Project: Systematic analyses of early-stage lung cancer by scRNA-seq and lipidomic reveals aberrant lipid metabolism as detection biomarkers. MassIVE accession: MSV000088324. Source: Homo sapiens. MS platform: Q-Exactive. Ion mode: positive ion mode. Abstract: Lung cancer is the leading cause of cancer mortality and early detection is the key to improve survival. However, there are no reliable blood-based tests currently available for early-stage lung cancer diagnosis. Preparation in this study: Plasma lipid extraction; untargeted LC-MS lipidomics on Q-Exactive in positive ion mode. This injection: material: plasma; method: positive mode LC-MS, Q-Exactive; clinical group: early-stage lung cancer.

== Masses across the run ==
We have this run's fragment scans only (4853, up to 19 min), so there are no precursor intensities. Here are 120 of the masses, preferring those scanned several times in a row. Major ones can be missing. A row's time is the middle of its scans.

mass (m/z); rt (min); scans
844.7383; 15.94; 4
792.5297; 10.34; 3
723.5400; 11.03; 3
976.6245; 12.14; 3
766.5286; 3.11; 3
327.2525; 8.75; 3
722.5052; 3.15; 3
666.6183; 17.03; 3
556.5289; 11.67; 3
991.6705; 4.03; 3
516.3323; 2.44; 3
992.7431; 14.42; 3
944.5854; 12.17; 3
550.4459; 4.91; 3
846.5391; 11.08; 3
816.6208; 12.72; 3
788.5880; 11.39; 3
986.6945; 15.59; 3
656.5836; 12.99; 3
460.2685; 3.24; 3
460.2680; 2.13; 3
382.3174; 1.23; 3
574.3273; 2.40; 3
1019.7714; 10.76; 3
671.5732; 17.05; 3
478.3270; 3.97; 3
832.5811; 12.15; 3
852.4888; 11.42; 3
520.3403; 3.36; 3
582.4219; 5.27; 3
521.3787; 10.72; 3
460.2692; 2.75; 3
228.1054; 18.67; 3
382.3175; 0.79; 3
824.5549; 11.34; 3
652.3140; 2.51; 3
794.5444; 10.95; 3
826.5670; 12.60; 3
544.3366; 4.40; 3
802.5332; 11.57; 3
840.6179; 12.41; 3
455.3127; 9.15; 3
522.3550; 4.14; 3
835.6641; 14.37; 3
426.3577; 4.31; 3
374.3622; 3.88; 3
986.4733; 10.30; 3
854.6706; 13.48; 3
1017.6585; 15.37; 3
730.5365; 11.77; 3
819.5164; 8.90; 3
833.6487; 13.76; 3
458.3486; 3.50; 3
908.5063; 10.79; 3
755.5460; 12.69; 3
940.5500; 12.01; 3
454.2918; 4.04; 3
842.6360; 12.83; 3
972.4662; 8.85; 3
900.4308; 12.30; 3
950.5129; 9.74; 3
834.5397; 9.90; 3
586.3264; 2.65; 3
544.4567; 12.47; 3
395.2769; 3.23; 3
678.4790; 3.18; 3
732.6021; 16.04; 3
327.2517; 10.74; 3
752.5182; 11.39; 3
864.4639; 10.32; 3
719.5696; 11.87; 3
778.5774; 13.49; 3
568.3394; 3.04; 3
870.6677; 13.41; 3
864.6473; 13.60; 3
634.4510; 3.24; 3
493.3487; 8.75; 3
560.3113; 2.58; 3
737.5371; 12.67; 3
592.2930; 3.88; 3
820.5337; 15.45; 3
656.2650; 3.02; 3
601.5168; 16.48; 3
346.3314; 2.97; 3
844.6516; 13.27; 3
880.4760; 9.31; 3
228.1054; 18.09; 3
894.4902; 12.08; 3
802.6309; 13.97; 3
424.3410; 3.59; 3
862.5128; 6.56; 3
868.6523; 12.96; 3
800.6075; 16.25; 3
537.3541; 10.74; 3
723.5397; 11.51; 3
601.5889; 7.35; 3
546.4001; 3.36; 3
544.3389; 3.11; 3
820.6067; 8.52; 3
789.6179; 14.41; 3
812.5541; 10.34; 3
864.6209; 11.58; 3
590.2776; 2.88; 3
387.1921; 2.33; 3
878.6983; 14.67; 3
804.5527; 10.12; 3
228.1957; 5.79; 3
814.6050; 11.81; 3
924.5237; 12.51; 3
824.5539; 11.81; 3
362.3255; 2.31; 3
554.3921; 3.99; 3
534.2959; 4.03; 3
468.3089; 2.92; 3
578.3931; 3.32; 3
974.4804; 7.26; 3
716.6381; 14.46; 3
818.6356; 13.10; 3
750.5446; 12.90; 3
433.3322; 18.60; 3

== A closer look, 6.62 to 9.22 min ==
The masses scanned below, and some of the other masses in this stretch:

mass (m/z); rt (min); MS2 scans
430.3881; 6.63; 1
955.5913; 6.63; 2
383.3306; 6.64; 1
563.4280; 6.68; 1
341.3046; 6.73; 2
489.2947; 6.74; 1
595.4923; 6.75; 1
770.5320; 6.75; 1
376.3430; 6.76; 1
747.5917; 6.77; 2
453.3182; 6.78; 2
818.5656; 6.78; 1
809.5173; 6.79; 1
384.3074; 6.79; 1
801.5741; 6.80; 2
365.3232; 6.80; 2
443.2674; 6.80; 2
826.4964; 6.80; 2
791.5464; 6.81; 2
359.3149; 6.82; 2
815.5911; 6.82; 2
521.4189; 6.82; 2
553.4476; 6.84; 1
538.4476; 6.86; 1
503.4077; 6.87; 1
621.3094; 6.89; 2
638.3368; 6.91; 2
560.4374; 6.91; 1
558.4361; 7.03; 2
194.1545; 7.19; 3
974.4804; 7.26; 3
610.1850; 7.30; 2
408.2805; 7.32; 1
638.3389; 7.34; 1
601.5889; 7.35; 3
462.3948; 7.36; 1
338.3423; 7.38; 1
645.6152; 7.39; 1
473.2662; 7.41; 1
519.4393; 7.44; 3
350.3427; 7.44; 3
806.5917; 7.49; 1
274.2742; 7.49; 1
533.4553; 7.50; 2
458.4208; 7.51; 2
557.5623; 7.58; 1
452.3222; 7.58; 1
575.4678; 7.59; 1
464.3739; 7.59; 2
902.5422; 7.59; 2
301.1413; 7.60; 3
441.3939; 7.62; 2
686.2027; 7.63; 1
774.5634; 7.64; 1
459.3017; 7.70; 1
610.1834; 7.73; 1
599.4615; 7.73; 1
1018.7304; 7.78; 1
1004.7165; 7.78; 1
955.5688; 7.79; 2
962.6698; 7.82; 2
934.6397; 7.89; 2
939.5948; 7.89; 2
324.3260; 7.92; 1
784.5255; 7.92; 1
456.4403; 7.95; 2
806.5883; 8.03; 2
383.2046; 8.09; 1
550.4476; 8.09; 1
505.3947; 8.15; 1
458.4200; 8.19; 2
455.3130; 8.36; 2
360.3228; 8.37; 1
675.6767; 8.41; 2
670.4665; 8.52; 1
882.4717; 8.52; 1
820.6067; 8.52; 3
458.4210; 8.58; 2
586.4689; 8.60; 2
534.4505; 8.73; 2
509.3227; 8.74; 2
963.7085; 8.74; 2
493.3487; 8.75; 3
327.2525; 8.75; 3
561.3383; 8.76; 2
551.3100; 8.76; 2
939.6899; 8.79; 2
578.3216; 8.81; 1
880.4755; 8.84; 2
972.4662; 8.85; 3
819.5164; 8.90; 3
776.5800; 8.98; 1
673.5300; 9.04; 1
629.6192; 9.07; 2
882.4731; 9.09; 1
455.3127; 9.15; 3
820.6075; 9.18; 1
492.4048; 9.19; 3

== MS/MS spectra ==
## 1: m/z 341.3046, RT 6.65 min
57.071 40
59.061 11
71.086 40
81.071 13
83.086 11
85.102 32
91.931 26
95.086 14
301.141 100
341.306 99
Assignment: Fragment formulas: 85.102 C6H13+, 71.086 C5H11+, 57.071 C4H9+. Best ion formula, uncertain: C21H41O3+. May be an in-source fragment.

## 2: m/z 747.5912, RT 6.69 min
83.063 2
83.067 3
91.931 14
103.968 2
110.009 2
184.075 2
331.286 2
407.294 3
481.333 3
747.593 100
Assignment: Best ion formula, uncertain: C42H84O8P+. This scan alone may not settle the call.

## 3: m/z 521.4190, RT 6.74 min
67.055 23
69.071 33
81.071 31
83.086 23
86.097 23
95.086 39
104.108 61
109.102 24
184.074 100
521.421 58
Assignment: Fragments with one fitting formula: 109.102 C8H13+, 104.108 C5H14NO+, 95.086 C7H11+, 81.071 C6H9+, 69.071 C5H9+.

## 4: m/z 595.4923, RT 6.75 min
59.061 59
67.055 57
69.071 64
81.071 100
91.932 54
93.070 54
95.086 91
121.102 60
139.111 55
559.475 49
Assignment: Assigned product ions: 139.111 C9H15O+, 121.102 C9H13+, 95.086 C7H11+, 81.071 C6H9+, 69.071 C5H9+, 67.055 C5H7+. Precursor ion composition C36H67O6+; no structure assigned.

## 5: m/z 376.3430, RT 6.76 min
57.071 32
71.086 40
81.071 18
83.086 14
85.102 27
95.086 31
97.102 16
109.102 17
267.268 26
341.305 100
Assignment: Fragments: 341.305 C21H41O3+, 95.086 C7H11+, 71.086 C5H11+. C21H42O4, [M+NH4]+: MG 18:0 or an isomer (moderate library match). The spectrum gives chain length, not branching or attachment site.

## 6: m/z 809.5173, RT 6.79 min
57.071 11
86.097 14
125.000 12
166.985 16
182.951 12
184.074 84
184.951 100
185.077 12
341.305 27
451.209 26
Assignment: Fragments with one fitting formula: 86.097 C5H12N+, 57.071 C4H9+.

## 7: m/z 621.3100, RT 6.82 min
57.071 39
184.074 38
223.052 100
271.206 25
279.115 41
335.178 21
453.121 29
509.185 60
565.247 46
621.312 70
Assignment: Fragments with one fitting formula: 57.071 C4H9+.

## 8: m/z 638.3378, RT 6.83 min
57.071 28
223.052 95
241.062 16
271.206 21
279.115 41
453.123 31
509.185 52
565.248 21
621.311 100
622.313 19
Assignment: Fragment formulas: 621.311 C33H51O7P2+, 509.185 C25H35O7P2+. [M+NH4]+ of C33H50O7P2; best candidate, uncertain: CC(C)(C)c1ccc(OP2OCC3(CO2)COP(=O)(Oc2ccc(C(C)(C)C)cc2C(C)(C)C)OC3)c(C(C)(C)C)c1.
Chance of each structure for C33H50O7P2 [M+NH4]+: CC(C)(C)c1ccc(OP2OCC3(CO2)COP(=O)(Oc2ccc(C(C)(C)C)cc2C(C)(C)C)OC3)c(C(C)(C)C)c1: 55%; something else: 45%

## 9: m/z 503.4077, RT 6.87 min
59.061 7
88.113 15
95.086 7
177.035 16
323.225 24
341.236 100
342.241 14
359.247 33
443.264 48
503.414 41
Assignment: Fragments with one fitting formula: 95.086 C7H11+, 88.113 C5H14N+, 59.061 C2H7N2+.

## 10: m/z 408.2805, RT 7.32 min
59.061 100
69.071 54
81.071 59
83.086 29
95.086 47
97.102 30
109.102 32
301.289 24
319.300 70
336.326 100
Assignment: Fragments with one fitting formula: 109.102 C8H13+, 95.086 C7H11+, 81.071 C6H9+, 69.071 C5H9+, 59.061 C2H7N2+.

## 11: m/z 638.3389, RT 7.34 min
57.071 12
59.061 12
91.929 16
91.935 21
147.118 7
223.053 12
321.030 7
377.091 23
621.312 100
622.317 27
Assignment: Best ion formula, uncertain: C33H54NO7P2+. This scan alone may not settle the call.
Chance of each structure for C33H50O7P2 [M+NH4]+: CC(C)(C)c1ccc(OP2OCC3(CO2)COP(=O)(Oc2ccc(C(C)(C)C)cc2C(C)(C)C)OC3)c(C(C)(C)C)c1: 32%; something else: 68%

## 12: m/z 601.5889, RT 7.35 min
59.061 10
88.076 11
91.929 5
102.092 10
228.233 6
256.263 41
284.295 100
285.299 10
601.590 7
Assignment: Tentative formulas, best first: C36H77N2O4+ 0.69. Fragments with one fitting formula: 88.076 C4H10NO+, 59.061 C2H7N2+.

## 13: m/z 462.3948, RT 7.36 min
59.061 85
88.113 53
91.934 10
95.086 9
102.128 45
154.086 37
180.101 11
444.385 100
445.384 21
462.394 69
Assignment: Composition C29H52NO3+; not identified further. This scan alone may not settle the call.

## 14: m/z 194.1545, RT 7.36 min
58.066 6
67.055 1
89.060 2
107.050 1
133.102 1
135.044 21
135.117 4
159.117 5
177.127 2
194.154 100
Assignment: Assigned product ions: 177.127 C12H17O+, 159.117 C12H15+, 135.117 C10H15+, 107.050 C7H7O+, 67.055 C5H7+, 58.066 C3H8N+. C12H20NO+; most likely C12H19NO as [M+H]+. No structure assigned.

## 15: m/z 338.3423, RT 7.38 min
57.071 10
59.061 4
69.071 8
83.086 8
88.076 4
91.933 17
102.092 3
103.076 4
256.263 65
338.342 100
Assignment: Assigned product ions: 256.263 C16H34NO+, 69.071 C5H9+, 57.071 C4H9+. C22H44NO+; most likely C22H43NO as [M+H]+. No structure assigned.
Chance of each structure for C22H43NO [M+H]+: N-cyclohexylhexadecanamide, CCCCCCCCCCCCCCCC(=O)NC1CCCCC1: 37%; something else: 63%

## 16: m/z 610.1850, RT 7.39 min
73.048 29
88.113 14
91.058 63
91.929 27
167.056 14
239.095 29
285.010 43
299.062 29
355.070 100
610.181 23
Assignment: Likely siloxane background ion.

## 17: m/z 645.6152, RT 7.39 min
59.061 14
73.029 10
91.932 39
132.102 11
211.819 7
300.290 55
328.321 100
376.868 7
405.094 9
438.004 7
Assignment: Fragments with one fitting formula: 73.029 C3H5O2+, 59.061 C2H7N2+.

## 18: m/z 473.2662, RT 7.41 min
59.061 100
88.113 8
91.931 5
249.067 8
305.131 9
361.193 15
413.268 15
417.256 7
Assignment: Fragments with one fitting formula: 88.113 C5H14N+, 59.061 C2H7N2+.

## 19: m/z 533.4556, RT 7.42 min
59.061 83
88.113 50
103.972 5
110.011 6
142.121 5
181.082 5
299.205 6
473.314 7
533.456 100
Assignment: Composition C32H62NaO4+; not identified further. This ion alone may not settle the call. Much of the strong signal is not assigned to this ion.

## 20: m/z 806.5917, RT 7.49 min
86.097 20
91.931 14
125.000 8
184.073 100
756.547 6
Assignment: Fragment formulas: 184.073 C5H15NO4P+, 125.000 C2H6O4P+, 86.097 C5H12N+. Tentatively the lipid PC 35:1;O2 (C43H84NO10P, [M+H]+).

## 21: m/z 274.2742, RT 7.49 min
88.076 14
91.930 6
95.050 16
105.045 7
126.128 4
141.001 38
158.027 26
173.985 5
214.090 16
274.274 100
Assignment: Composition C16H36NO2+; not identified further.

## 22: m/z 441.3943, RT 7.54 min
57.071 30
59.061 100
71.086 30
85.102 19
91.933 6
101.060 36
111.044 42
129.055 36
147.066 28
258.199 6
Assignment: Fragments: 111.044 C6H7O2+, 101.060 C5H9O2+. C27H53O4+; most likely C27H52O4 as [M+H]+. No structure assigned.
Chance of each structure for C27H52O4 [M+H]+: CCCCCCCCCCCCCOC(=O)CCCCC(=O)OCCCCCCCC (in silico): 14%; something else: 86%

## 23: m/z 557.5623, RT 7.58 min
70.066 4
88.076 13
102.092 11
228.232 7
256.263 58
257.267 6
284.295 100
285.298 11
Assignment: Tentative formulas, best first: C34H73N2O3+ 0.66. The first would be C34H72N2O3 as [M+H]+. If C34H73N2O3+: assigned product ions: 284.295 C18H38NO+, 256.263 C16H34NO+, 88.076 C4H10NO+.

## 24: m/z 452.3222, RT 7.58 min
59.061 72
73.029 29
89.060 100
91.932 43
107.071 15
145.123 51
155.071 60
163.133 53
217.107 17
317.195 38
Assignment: Fragments: 217.107 C10H17O5+, 163.133 C8H19O3+, 155.071 C8H11O3+, 145.123 C8H17O2+, 89.060 C4H9O2+, 73.029 C3H5O2+. Bis[2-(2-butoxyethoxy)ethyl] hexandioate, CCCCOCCOCCOC(=O)CCCCC(=O)OCCOCCOCCCC or a close isomer (C22H42O8, [M+NH4]+).
Chance of each structure for C22H42O8 [M+NH4]+: Bis[2-(2-butoxyethoxy)ethyl] hexandioate, CCCCOCCOCCOC(=O)CCCCC(=O)OCCOCCOCCCC: 36%; bis[2-[2-(2-methylpropoxy)ethoxy]ethyl] hexanedioate, CC(C)COCCOCCOC(=O)CCCCC(=O)OCCOCCOCC(C)C: 4%; bis[2-(2-butoxyethoxy)ethyl] 2-propylpropanedioate, CCCCOCCOCCOC(=O)C(CCC)C(=O)OCCOCCOCCCC: 4%; something else: 56%

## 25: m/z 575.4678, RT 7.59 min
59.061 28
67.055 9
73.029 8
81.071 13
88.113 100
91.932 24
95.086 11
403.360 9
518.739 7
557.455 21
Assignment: Best ion formula, uncertain: C36H63O5+. The call may need more than this one scan. Much of the strong signal is not assigned to this ion.

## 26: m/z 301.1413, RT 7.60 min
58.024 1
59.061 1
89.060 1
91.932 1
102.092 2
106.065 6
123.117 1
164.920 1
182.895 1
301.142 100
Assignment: Fragments with one fitting formula: 123.117 C9H15+, 106.065 C7H8N+, 89.060 C4H9O2+, 59.061 C2H7N2+.

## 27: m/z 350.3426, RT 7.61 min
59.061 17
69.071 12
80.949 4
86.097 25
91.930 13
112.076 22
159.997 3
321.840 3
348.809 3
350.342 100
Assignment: C23H44NO+; most likely C23H43NO as [M+H]+. No structure assigned.

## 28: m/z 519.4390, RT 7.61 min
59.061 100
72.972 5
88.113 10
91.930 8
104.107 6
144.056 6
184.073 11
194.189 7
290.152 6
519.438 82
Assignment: Composition C31H60NaO4+; not identified further. This ion alone may not settle the call. Much of the strong signal is not assigned to this ion.

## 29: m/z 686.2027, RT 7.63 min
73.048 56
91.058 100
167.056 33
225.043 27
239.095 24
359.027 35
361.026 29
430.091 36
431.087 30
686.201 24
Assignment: Likely siloxane background ion.

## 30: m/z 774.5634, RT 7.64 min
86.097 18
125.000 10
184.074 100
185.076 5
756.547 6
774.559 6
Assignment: Assigned product ions: 184.074 C5H15NO4P+, 125.000 C2H6O4P+, 86.097 C5H12N+. C42H81NO9P+; most likely C42H80NO9P as [M+H]+. No structure assigned.

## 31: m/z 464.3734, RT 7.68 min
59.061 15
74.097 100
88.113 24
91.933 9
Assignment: Best ion formula, uncertain: C28H50NO4+. This scan alone may not settle the call.

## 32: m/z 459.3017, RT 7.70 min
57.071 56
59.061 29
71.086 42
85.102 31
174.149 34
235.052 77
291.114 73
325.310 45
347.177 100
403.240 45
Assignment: C30H39N2O2+; most likely C30H38N2O2 as [M+H]+. No structure assigned. This scan alone may not settle the call.
Chance of each structure for C30H38N2O2 [M+H]+: Elacestrant, CCNCCc1ccc(CN(CC)c2cc(OC)ccc2C2CCc3cc(O)ccc3C2)cc1: 26%; something else: 74%

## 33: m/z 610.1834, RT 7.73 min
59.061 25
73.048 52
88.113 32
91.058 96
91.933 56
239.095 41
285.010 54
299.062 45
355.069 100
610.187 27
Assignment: Likely siloxane background ion.

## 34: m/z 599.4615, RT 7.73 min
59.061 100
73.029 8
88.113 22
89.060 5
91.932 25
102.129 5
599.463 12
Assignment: Tentative formulas, best first: C33H63N2O7+ 0.21. Fragments with one fitting formula: 88.113 C5H14N+, 73.029 C3H5O2+, 59.061 C2H7N2+.

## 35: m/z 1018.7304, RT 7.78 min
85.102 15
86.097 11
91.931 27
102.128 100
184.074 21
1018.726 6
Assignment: Fragments with one fitting formula: 102.128 C6H16N+, 86.097 C5H12N+, 85.102 C6H13+.

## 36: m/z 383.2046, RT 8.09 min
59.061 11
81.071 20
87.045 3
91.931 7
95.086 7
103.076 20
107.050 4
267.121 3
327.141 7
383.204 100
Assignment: [M+Na]+ of C18H32O7, probably Tributyl citrate, CCCCOC(=O)CC(O)(CC(=O)OCCCC)C(=O)OCCCC. This ion alone may not settle the call.

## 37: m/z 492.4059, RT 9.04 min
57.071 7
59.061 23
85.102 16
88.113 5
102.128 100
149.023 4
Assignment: Fragments: 149.023 C8H5O3+, 85.102 C6H13+, 57.071 C4H9+. Composition C30H54NO4+; not identified further.

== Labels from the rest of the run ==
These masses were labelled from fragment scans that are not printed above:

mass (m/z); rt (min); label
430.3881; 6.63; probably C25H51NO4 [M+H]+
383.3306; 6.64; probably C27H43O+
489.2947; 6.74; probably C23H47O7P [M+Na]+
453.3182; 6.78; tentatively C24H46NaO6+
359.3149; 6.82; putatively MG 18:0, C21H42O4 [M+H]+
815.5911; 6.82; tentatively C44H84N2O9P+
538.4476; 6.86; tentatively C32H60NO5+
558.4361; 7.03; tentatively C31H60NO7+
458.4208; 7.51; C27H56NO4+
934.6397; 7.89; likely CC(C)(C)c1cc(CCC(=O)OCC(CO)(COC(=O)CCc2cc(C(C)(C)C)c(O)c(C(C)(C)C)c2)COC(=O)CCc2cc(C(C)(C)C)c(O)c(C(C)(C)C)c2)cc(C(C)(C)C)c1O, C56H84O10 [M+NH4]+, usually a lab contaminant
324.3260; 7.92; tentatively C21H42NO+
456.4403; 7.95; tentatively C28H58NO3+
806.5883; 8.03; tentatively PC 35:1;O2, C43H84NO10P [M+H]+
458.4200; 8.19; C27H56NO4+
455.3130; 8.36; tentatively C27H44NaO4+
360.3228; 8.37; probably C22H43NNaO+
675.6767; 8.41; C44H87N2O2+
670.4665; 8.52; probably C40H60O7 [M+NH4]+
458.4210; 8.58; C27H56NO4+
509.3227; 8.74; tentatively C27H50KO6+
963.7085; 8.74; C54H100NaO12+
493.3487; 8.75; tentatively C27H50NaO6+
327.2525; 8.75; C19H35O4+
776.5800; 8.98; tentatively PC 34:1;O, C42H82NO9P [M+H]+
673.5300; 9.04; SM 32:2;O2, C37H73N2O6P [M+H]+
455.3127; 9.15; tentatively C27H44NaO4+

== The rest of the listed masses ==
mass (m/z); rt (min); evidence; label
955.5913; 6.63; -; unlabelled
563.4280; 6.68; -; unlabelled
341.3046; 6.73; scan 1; tentatively C21H41O3+
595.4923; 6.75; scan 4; C36H67O6+
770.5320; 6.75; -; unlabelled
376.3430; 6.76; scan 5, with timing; probably [M+NH4]+ of the molecule that gives 359.3149 (putatively MG 18:0)
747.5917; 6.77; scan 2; tentatively C42H84O8P+
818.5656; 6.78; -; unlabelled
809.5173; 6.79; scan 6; unlabelled
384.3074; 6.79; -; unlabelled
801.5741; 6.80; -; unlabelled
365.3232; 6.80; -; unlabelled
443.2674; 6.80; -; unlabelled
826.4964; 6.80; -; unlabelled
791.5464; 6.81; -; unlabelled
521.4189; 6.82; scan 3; unlabelled
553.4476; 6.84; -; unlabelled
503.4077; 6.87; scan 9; unlabelled
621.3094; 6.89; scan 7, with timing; probably [M+H]+ of the molecule that gives 638.3368 (C33H50O7P2), usually a lab contaminant
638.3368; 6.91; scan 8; tentatively CC(C)(C)c1ccc(OP2OCC3(CO2)COP(=O)(Oc2ccc(C(C)(C)C)cc2C(C)(C)C)OC3)c(C(C)(C)C)c1, C33H50O7P2 [M+NH4]+, usually a lab contaminant
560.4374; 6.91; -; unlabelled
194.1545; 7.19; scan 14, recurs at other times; probably C12H19NO [M+H]+ (perhaps background, or a peak's tail)
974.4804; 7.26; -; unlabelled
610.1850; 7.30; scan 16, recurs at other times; probably a siloxane background ion (perhaps background, or a peak's tail)
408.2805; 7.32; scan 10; unlabelled
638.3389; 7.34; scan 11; tentatively C33H54NO7P2+
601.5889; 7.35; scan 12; unlabelled
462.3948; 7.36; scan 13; probably C29H52NO3+
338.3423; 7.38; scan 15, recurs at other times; probably C22H43NO [M+H]+ (perhaps background, or a peak's tail)
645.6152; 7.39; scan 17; unlabelled
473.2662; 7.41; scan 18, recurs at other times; unlabelled (perhaps background, or a peak's tail)
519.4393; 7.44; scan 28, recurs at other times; probably C31H60NaO4+ (the spectrum may be mixed) (perhaps background, or a peak's tail)
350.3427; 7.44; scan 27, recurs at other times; probably C23H43NO [M+H]+ (perhaps background, or a peak's tail)
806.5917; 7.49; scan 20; tentatively PC 35:1;O2, C43H84NO10P [M+H]+
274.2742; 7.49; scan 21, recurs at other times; probably C16H36NO2+ (perhaps background, or a peak's tail)
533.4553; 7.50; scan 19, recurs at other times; probably C32H62NaO4+ (the spectrum may be mixed) (perhaps background, or a peak's tail)
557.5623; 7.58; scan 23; unlabelled
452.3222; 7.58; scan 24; Bis[2-(2-butoxyethoxy)ethyl] hexandioate or an isomer, C22H42O8 [M+NH4]+, usually a lab contaminant
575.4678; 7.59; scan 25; tentatively C36H63O5+ (the spectrum may be mixed)
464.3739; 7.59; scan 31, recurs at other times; tentatively C28H50NO4+ (perhaps background, or a peak's tail)
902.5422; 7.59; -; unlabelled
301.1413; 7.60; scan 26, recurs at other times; unlabelled (perhaps background, or a peak's tail)
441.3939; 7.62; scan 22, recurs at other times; probably C27H52O4 [M+H]+ (perhaps background, or a peak's tail)
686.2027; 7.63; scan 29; probably a siloxane background ion
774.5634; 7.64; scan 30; probably C42H80NO9P [M+H]+
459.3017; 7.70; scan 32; probably C30H38N2O2 [M+H]+
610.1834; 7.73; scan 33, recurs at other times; probably a siloxane background ion (perhaps background, or a peak's tail)
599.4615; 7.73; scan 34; unlabelled
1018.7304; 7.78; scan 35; unlabelled
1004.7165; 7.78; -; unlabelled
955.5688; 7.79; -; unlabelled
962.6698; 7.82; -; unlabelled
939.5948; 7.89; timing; probably [M+Na]+ of the molecule that gives 934.6397 (C56H84O10), usually a lab contaminant
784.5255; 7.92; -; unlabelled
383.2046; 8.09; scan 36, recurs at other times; likely Tributyl citrate, C18H32O7 [M+Na]+, usually a lab contaminant (perhaps background, or a peak's tail)
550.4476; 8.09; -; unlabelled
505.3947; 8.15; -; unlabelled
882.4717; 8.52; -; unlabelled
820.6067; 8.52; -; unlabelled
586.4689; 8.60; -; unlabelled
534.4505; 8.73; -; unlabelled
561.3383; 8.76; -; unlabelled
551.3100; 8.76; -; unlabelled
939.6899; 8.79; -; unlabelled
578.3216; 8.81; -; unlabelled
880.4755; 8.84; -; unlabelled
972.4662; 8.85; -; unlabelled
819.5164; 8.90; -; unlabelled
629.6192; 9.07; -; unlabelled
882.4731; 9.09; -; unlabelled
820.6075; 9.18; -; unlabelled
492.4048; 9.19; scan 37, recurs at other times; C30H54NO4+ (perhaps background, or a peak's tail)

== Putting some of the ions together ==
- At 6.82 min, 2 masses probably come from one molecule, putatively MG 18:0 (C21H42O4): 359.3149 [M+H]+ and 376.3430 [M+NH4]+.
- At 6.91 min, 2 masses probably come from one molecule, tentatively CC(C)(C)c1ccc(OP2OCC3(CO2)COP(=O)(Oc2ccc(C(C)(C)C)cc2C(C)(C)C)OC3)c(C(C)(C)C)c1 (C33H50O7P2), usually a lab contaminant: 638.3368 [M+NH4]+ and 621.3094 [M+H]+.
- At 7.89 min, 2 masses probably come from one molecule, likely CC(C)(C)c1cc(CCC(=O)OCC(CO)(COC(=O)CCc2cc(C(C)(C)C)c(O)c(C(C)(C)C)c2)COC(=O)CCc2cc(C(C)(C)C)c(O)c(C(C)(C)C)c2)cc(C(C)(C)C)c1O (C56H84O10), usually a lab contaminant: 934.6397 [M+NH4]+ and 939.5948 [M+Na]+.